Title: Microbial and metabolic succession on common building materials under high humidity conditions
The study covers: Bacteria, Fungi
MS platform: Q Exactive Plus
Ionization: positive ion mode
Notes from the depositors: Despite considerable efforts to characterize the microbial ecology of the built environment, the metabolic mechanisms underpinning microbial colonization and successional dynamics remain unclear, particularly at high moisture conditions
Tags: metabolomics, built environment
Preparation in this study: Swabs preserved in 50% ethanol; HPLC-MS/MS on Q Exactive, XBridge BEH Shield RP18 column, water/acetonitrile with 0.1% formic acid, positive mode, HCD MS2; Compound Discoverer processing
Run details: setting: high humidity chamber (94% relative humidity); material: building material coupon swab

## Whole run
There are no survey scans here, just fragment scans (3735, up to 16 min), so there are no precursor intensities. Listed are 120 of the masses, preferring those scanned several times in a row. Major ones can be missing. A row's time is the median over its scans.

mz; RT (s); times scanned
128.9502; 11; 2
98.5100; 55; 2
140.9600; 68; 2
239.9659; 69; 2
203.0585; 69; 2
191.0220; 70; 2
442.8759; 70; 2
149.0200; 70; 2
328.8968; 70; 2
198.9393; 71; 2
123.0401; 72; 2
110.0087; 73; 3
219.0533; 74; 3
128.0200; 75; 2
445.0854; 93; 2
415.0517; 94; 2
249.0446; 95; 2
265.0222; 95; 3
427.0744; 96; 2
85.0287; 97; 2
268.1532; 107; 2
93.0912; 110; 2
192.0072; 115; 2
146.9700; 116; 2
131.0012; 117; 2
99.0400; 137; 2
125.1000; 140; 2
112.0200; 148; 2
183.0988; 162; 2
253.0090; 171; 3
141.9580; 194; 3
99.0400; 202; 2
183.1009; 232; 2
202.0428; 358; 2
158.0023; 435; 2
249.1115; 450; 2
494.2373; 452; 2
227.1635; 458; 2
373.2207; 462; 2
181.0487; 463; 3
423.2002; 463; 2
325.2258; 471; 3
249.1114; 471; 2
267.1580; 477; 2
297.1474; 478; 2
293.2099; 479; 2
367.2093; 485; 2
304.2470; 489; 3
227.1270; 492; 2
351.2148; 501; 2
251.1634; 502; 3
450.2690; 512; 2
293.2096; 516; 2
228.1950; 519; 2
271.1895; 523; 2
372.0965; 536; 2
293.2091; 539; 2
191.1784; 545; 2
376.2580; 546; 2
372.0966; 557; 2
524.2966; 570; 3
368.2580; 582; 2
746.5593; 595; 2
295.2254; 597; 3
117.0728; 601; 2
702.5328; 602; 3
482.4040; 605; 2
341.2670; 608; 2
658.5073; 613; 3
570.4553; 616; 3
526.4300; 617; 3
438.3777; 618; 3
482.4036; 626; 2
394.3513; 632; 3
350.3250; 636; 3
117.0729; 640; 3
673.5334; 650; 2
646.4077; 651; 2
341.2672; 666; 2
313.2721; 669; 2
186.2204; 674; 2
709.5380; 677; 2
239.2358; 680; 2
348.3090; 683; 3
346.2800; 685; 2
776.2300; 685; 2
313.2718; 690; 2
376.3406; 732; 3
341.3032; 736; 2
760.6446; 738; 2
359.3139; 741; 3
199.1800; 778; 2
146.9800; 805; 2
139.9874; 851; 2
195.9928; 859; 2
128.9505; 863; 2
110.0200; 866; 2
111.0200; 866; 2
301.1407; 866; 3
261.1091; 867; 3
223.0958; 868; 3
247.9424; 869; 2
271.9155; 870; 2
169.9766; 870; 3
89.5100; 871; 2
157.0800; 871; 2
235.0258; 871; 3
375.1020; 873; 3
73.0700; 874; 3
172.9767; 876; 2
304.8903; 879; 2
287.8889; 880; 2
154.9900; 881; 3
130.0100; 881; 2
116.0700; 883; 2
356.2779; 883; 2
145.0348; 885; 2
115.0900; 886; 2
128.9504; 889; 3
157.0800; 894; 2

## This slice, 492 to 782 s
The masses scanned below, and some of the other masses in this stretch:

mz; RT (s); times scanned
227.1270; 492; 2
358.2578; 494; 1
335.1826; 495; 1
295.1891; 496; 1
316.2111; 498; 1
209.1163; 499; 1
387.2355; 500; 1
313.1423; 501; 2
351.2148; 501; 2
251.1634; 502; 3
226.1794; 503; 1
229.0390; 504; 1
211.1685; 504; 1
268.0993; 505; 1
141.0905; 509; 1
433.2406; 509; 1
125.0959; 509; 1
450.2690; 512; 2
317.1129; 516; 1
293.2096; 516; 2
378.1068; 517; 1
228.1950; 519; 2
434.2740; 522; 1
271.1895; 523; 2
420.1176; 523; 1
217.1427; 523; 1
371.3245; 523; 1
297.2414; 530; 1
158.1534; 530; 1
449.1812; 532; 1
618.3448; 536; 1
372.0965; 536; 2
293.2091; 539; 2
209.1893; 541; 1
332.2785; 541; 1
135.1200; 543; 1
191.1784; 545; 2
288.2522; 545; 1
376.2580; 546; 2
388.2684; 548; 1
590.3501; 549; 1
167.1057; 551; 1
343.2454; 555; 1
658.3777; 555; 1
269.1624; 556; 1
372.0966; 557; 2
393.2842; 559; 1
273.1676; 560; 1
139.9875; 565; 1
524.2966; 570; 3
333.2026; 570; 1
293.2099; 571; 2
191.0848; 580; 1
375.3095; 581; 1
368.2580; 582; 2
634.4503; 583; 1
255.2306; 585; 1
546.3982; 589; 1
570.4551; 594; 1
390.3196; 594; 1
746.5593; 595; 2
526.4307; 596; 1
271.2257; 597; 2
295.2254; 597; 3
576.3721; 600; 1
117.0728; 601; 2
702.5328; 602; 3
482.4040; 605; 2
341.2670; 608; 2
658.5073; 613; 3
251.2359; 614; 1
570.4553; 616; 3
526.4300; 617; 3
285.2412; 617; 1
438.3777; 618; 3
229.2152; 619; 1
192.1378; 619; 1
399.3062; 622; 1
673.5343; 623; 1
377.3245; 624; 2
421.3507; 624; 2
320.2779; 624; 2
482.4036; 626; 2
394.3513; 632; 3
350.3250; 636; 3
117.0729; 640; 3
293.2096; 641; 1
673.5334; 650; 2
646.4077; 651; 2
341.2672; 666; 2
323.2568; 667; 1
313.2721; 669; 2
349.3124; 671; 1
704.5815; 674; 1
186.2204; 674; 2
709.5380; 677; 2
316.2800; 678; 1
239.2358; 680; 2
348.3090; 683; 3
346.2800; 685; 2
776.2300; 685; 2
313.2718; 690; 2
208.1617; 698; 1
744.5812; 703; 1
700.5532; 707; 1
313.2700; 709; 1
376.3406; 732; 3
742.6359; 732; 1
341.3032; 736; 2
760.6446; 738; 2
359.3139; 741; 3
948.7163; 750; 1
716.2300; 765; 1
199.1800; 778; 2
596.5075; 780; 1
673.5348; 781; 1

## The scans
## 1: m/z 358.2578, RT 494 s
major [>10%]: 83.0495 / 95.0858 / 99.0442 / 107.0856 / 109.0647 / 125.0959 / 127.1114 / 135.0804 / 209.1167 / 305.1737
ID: Tentative composition C19H36NO5+.

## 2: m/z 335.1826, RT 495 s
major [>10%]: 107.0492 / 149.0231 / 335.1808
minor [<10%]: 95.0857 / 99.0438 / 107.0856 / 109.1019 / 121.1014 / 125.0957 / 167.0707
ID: By mass alone: 167.0707 C9H11O3+, 109.1019 C8H13+, 107.0856 C8H11+, 107.0492 C7H7O+, 95.0857 C7H11+. No confident formula. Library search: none.

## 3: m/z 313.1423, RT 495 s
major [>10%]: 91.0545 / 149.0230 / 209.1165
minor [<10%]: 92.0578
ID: Composition C19H21O4+; not identified further.

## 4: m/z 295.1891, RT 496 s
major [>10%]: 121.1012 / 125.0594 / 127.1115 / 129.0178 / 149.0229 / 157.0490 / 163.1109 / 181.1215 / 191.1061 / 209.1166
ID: Tentative composition C17H27O4+.

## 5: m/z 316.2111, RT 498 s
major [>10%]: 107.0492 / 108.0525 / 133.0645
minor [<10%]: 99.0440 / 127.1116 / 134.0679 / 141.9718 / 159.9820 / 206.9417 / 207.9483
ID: Peaks explained: 133.0645 C9H9O+, 107.0492 C7H7O+, 99.0440 C5H7O2+. Tentative composition C16H30NO5+.

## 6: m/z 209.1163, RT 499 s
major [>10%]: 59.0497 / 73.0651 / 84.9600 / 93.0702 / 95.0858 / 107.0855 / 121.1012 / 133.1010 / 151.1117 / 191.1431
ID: Ion C12H17O3+, likely [M+H]+ of C12H16O3; structure open.

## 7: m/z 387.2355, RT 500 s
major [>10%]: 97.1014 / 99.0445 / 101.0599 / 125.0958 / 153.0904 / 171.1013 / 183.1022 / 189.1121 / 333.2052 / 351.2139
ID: Assigned ions: 333.2052 C20H29O4+, 171.1013 C9H15O3+, 125.0958 C8H13O+, 101.0599 C5H9O2+, 99.0445 C5H7O2+, 97.1014 C7H13+. Composition C20H35O7+; not identified further.

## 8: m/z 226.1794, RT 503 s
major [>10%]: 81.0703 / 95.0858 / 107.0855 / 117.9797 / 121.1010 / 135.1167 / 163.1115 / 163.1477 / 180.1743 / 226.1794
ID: Composition C13H24NO2+; not identified further.

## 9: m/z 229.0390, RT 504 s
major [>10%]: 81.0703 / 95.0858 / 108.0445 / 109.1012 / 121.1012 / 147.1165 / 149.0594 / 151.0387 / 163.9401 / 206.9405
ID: By mass alone: 108.0445 C6H6NO+, 81.0703 C6H9+. No confident formula. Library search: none.

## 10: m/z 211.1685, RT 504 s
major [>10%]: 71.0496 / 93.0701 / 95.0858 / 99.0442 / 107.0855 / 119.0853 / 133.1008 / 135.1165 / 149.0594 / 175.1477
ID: Composition C13H23O2+; not identified further.

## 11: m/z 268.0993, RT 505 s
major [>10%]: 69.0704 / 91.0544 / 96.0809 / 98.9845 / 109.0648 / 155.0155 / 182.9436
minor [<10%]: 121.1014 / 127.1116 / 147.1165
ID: Peaks explained: 109.0648 C7H9O+, 96.0809 C6H10N+, 91.0544 C7H7+, 69.0704 C5H9+. Ion C13H18NO3S+, likely [M+H]+ of C13H17NO3S; structure open.

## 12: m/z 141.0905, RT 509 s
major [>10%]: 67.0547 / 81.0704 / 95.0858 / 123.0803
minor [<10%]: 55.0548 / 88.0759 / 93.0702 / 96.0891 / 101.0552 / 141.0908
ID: Composition C8H13O2+; not identified further.

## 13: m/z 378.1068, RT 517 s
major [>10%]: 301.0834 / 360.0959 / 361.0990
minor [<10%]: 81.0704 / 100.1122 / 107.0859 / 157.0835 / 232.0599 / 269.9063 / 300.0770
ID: Ion C20H16N3O5+, likely [M+H]+ of C20H15N3O5; structure open.

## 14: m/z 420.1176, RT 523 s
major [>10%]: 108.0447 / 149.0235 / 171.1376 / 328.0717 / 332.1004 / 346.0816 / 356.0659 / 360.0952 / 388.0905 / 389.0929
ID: Assigned product ions: 388.0905 C21H14N3O5+, 346.0816 C19H12N3O4+, 328.0717 C19H10N3O3+, 149.0235 C8H5O3+, 108.0447 C6H6NO+. Ion C22H18N3O6+, likely [M+H]+ of C22H17N3O6; structure open.
Structure candidates for C22H17N3O6 [M+H]+, most likely first:
COC(=O)C1=C(C(=O)OC)N(c2ccc(-c3nc4ncccc4o3)c(O)c2)C=CC=C1, p=0.08
COC(=O)C1=C(C(=O)OC)N(c2ccc(-c3nnc(-c4ccco4)o3)cc2)C=CC=C1, p=0.04
something else, p=0.88

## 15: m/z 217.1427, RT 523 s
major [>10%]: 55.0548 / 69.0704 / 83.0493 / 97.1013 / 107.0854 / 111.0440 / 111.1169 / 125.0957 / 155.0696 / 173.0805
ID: Fragments: 173.0805 C8H13O4+, 155.0696 C8H11O3+. Ion C11H21O4+, likely [M+H]+ of C11H20O4; structure open.

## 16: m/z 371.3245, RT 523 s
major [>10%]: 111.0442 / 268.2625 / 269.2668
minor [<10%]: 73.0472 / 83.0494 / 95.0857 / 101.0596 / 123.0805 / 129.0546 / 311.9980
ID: Fragments: 268.2625 C17H34NO+, 129.0546 C6H9O3+, 111.0442 C6H7O2+, 101.0596 C5H9O2+. Composition C21H43N2O3+; not identified further.

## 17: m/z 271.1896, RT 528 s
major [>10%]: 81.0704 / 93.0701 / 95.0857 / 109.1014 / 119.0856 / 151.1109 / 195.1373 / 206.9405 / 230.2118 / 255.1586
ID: Tentative composition C15H27O4+.

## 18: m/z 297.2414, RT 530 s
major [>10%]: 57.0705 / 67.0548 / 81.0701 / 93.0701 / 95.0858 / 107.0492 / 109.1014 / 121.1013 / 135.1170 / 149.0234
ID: Ion C18H33O3+, likely [M+H]+ of C18H32O3; structure open.

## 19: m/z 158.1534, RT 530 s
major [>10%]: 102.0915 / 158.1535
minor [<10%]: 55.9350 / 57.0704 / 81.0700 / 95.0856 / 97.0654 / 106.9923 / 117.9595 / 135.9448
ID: Fragments: 102.0915 C5H12NO+, 95.0856 C7H11+, 57.0704 C4H9+. Ion C9H20NO+, likely [M+H]+ of C9H19NO; structure open.

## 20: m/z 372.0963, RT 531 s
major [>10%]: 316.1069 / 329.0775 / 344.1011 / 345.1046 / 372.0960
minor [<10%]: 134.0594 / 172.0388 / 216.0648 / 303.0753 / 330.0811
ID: Ion C21H14N3O4+, likely [M+H]+ of C21H13N3O4; structure open.
Structure candidates for C21H13N3O4 [M+H]+, most likely first:
CN1C(=O)C2(c3ccccc31)c1c(c3ccccc3oc1=O)OC(=N)C2C#N, p=0.09
Cc1cccc2c1NC(=O)C21C(C#N)=C(N)Oc2c1c(=O)oc1ccccc21, p=0.07
something else, p=0.84

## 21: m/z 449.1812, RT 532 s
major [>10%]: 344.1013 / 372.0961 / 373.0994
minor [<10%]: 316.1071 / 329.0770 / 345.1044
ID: Tentative composition C27H26N2NaO3+. This ion alone may not settle the call.

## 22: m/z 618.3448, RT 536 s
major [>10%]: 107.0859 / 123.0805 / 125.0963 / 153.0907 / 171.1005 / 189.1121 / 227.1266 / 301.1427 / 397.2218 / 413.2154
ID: By mass alone: 125.0963 C8H13O+, 123.0805 C8H11O+, 107.0859 C8H11+. Ranked ion formulas (unconfirmed): C30H52NO12+ 0.45. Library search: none.

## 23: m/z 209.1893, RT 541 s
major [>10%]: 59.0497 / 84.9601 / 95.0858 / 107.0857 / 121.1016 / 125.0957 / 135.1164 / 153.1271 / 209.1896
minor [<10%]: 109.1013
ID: Assigned product ions: 153.1271 C10H17O+, 135.1164 C10H15+, 95.0858 C7H11+. Composition C14H25O+; not identified further.

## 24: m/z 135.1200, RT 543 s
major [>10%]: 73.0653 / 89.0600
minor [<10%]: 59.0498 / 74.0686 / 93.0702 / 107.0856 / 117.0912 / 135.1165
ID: No confident formula. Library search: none.

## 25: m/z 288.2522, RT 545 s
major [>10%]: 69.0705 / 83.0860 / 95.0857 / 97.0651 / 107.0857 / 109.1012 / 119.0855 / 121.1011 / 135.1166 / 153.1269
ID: Ion C16H34NO3+, likely [M+NH4]+ of C16H30O3; structure open.
Structure candidates for C16H30O3 [M+NH4]+, most likely first:
7-(2-hydroxyethoxy)-2,4,7,9-tetramethyldec-5-yn-4-ol, CC(C)CC(C)(O)C#CC(C)(CC(C)C)OCCO, p=0.18
something else, p=0.82

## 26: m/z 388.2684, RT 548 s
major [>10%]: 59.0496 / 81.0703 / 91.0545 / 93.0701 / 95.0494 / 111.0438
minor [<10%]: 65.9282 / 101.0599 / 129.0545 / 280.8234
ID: Assigned product ions: 93.0701 C7H9+, 91.0545 C7H7+, 59.0496 C3H7O+. Ion C20H38NO6+, likely [M+NH4]+ of C20H34O6; structure open.

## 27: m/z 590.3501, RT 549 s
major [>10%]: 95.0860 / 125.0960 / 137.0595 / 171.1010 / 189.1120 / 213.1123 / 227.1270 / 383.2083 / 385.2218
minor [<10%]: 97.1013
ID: Tentative composition C29H52NO11+.

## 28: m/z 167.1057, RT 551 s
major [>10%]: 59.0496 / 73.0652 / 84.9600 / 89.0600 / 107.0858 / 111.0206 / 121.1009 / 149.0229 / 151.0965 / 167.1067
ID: Losses from the precursor: CH2O2 to 121.1009, C2H4O2 to 107.0858, C6H6 to 89.0600. Ion C10H15O2+, likely [M+H]+ of C10H14O2; structure open. Some main peaks are unassigned, so the spectrum may be mixed.

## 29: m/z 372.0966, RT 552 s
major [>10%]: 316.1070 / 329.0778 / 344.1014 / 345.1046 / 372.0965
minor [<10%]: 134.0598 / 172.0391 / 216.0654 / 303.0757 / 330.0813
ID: Fragment formulas: 344.1014 C20H14N3O3+, 316.1070 C19H14N3O2+, 172.0391 C10H6NO2+. Ion C21H14N3O4+, likely [M+H]+ of C21H13N3O4; structure open.
Structure candidates for C21H13N3O4 [M+H]+, most likely first:
CN1C(=O)C2(c3ccccc31)c1c(c3ccccc3oc1=O)OC(=N)C2C#N, p=0.09
Cc1cccc2c1NC(=O)C21C(C#N)=C(N)Oc2c1c(=O)oc1ccccc21, p=0.07
something else, p=0.84

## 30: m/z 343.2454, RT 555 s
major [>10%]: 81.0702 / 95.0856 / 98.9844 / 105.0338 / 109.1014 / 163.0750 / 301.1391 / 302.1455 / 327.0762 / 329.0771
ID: By mass alone: 109.1014 C8H13+, 95.0856 C7H11+, 81.0702 C6H9+. No confident formula. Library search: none.

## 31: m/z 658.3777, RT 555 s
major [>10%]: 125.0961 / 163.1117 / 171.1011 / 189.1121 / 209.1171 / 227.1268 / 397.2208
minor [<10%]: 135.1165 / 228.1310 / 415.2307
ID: Assigned ions: 227.1268 C12H19O4+, 189.1121 C9H17O4+, 171.1011 C9H15O3+, 163.1117 C11H15O+. Ion C33H56NO12+, likely [M+NH4]+ of C33H52O12; structure open.

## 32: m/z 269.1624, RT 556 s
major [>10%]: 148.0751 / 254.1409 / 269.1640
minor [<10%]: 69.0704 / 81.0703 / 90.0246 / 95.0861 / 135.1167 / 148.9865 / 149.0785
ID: [M+H]+ of C17H20N2O: Michler`s ketone, CN(C)c1ccc(C(=O)c2ccc(N(C)C)cc2)cc1. Likely class: Benzene and substituted derivatives.
Structure candidates for C17H20N2O [M+H]+, most likely first:
Michler`s ketone, CN(C)c1ccc(C(=O)c2ccc(N(C)C)cc2)cc1, p=0.95
something else, p=0.05

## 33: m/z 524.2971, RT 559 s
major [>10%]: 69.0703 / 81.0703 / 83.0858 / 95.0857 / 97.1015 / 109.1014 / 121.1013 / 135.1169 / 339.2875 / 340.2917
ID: Peaks explained: 339.2875 C21H39O3+, 95.0857 C7H11+. Composition C24H47NO9P+; not identified further.

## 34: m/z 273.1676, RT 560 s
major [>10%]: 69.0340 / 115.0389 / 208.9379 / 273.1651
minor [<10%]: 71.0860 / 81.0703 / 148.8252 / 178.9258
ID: By mass alone: 115.0389 C5H7O3+, 81.0703 C6H9+, 71.0860 C5H11+, 69.0340 C4H5O+. No confident formula. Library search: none.

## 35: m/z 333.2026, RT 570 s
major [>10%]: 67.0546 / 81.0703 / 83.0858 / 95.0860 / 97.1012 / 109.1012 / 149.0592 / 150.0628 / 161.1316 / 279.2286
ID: Assigned ions: 149.0592 C9H9O2+, 81.0703 C6H9+. Ion C18H30NaO4+, likely [M+Na]+ of C18H30O4; structure open.

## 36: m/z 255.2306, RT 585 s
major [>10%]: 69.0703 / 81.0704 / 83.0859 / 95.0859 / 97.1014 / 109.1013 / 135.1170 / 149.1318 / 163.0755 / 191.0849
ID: Peaks explained: 109.1013 C8H13+, 97.1014 C7H13+, 95.0859 C7H11+, 83.0859 C6H11+, 81.0704 C6H9+, 69.0703 C5H9+. Ion C16H31O2+, likely [M+H]+ of C16H30O2; structure open. Some main peaks are unassigned, so the spectrum may be mixed.

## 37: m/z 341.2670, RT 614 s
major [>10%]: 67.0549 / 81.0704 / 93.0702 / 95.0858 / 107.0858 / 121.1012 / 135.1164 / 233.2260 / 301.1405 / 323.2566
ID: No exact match. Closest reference: 8-hydroxy-8-(3-octyloxiran-2-yl)octanoic acid, CCCCCCCCC1OC1C(O)CCCCCCC(=O)O ([M+H-H2O]+ 297.2424), shifted by +44.0262 (+C2H4O). Ion formula C20H37O4+. The formula is firmer than the structure.

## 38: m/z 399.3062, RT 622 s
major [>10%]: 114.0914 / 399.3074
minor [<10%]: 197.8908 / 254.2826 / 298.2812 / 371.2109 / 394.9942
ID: Composition C21H44NaO5+; not identified further. This ion alone may not settle the call.

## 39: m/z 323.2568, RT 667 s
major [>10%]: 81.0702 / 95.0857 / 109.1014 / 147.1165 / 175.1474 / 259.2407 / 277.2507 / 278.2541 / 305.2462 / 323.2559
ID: Losses from the precursor: H2O to 305.2462, CH2O2 + H2O to 259.2407. Composition C20H35O3+; not identified further.

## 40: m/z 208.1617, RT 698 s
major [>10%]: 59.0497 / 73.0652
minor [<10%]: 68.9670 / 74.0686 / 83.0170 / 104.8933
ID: No confident formula. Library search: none.

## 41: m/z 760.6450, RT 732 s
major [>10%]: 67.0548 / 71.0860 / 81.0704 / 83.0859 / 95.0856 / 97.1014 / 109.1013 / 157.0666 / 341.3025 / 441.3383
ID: By mass alone: 109.1013 C8H13+, 97.1014 C7H13+, 95.0856 C7H11+, 81.0704 C6H9+, 67.0548 C5H7+. No confident formula. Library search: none.

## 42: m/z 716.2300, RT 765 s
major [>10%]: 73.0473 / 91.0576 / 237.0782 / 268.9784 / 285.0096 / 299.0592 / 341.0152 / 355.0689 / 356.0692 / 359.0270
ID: Reads as siloxane background ion.

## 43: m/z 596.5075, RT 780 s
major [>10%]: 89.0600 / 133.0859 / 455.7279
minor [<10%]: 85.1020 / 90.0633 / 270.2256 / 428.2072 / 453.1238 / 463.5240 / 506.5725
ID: Tentatively CCCCCCCCCCCCCCCCCCOCCOCCOCCOCCOCCOCCOCCO or a related isomer (C32H66O8, [M+NH4]+).
Structure candidates for C32H66O8 [M+NH4]+, most likely first:
CCCCCCCCCCCCCCCCCCOCCOCCOCCOCCOCCOCCOCCO, p=0.24
something else, p=0.76

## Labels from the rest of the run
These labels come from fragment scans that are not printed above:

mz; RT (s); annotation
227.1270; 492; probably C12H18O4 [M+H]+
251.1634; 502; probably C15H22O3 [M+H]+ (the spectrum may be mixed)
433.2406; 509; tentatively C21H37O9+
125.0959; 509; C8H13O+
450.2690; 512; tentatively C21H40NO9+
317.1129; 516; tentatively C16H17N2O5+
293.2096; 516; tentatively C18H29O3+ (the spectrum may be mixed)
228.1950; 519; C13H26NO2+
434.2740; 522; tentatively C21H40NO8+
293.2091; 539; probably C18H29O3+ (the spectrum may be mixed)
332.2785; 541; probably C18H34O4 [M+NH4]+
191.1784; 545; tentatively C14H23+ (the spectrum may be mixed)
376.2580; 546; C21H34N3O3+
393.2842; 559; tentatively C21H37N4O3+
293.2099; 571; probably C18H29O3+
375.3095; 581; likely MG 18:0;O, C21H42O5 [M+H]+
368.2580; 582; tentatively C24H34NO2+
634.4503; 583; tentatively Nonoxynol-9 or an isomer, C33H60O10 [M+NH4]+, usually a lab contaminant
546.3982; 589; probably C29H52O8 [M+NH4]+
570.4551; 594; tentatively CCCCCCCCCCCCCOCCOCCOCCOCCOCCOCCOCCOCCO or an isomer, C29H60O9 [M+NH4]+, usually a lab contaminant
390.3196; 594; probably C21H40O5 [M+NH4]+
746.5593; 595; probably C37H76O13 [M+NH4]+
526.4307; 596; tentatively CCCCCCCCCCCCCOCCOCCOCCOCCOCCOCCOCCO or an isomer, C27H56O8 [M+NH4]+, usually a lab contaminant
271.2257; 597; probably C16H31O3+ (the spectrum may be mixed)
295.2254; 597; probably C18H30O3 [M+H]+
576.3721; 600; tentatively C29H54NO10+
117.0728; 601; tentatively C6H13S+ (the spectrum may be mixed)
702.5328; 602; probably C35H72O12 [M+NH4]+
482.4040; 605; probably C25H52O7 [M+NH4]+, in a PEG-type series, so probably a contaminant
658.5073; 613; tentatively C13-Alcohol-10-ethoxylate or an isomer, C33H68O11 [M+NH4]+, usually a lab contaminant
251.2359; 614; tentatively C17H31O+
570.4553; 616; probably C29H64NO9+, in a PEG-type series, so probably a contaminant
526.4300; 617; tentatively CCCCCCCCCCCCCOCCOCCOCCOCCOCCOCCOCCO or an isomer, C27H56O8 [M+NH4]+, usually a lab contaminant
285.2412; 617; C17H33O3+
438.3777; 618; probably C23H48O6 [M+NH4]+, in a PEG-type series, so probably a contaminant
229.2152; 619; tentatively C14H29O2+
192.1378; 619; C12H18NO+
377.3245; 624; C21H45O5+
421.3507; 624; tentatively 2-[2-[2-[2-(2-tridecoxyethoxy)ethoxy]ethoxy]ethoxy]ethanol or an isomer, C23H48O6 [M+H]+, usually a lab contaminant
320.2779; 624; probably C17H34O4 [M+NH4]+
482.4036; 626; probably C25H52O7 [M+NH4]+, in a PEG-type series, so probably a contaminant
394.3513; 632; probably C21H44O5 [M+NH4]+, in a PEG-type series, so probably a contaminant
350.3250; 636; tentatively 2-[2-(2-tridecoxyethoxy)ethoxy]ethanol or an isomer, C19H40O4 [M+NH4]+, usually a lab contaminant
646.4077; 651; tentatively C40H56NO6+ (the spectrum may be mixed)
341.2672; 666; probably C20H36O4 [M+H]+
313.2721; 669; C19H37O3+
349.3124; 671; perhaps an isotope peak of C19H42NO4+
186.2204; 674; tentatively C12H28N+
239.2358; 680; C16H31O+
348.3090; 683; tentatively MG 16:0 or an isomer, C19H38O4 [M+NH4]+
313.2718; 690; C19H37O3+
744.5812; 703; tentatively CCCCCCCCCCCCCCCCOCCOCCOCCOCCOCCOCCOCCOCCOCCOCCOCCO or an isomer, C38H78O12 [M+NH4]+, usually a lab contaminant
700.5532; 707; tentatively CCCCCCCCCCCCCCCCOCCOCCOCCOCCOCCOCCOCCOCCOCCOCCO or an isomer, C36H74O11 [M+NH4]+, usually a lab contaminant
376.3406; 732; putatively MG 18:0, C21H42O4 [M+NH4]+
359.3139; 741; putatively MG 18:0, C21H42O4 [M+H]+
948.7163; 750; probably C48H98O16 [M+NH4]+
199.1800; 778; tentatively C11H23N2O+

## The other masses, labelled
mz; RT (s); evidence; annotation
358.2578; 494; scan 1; tentatively C19H36NO5+
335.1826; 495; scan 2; unassigned
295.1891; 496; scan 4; tentatively C17H27O4+
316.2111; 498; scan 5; tentatively C16H30NO5+
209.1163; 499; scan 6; probably C12H16O3 [M+H]+
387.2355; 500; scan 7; C20H35O7+
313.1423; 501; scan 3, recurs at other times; C19H21O4+ (perhaps background, or a peak's tail)
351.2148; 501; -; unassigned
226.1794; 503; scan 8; C13H24NO2+
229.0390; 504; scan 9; unassigned
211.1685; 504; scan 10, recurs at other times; C13H23O2+ (perhaps background, or a peak's tail)
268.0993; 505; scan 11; probably C13H17NO3S [M+H]+
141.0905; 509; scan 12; C8H13O2+
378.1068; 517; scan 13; probably C20H15N3O5 [M+H]+
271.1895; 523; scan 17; tentatively C15H27O4+
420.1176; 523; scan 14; probably C22H17N3O6 [M+H]+
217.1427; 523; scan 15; probably C11H20O4 [M+H]+
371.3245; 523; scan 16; C21H43N2O3+
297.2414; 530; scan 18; probably C18H32O3 [M+H]+
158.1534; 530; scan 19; probably C9H19NO [M+H]+
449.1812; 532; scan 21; tentatively C27H26N2NaO3+
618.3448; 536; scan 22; unassigned
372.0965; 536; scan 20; probably C21H13N3O4 [M+H]+
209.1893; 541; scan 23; C14H25O+
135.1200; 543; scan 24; unassigned
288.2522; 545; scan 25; probably C16H30O3 [M+NH4]+
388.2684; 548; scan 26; probably C20H34O6 [M+NH4]+
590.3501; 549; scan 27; tentatively C29H52NO11+
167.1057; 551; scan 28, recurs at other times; probably C10H14O2 [M+H]+ (the spectrum may be mixed) (perhaps background, or a peak's tail)
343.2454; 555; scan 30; unassigned
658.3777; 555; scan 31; probably C33H52O12 [M+NH4]+
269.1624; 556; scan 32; Michler`s ketone, C17H20N2O [M+H]+, usually a lab contaminant
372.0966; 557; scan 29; probably C21H13N3O4 [M+H]+
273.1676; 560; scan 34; unassigned
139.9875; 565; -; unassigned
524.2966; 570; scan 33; C24H47NO9P+
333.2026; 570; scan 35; probably C18H30O4 [M+Na]+
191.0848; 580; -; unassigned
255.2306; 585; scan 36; probably C16H30O2 [M+H]+ (the spectrum may be mixed)
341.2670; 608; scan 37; C20H37O4+
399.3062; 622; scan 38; probably C21H44NaO5+
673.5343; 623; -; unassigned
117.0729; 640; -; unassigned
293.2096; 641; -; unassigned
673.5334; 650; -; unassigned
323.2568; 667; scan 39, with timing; probably [M+H-H2O]+ of the molecule that gives 341.2672 (C20H36O4)
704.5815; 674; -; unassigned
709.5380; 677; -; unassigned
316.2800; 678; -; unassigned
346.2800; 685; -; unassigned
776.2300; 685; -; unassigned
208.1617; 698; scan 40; unassigned
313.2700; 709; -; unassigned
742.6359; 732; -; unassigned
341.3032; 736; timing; probably [M+H-H2O]+ of the molecule that gives 359.3139 (putatively MG 18:0)
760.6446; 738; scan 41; unassigned
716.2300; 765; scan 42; probably a siloxane background ion
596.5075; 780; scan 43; tentatively CCCCCCCCCCCCCCCCCCOCCOCCOCCOCCOCCOCCOCCO or an isomer, C32H66O8 [M+NH4]+, usually a lab contaminant
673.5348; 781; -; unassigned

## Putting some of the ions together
- At 666 s, 2 masses probably come from one molecule, C20H36O4: 341.2672 [M+H]+ and 323.2568 [M+H-H2O]+.
- At 741 s, 2 masses probably come from one molecule, putatively MG 18:0 (C21H42O4): 359.3139 [M+H]+ and 341.3032 [M+H-H2O]+.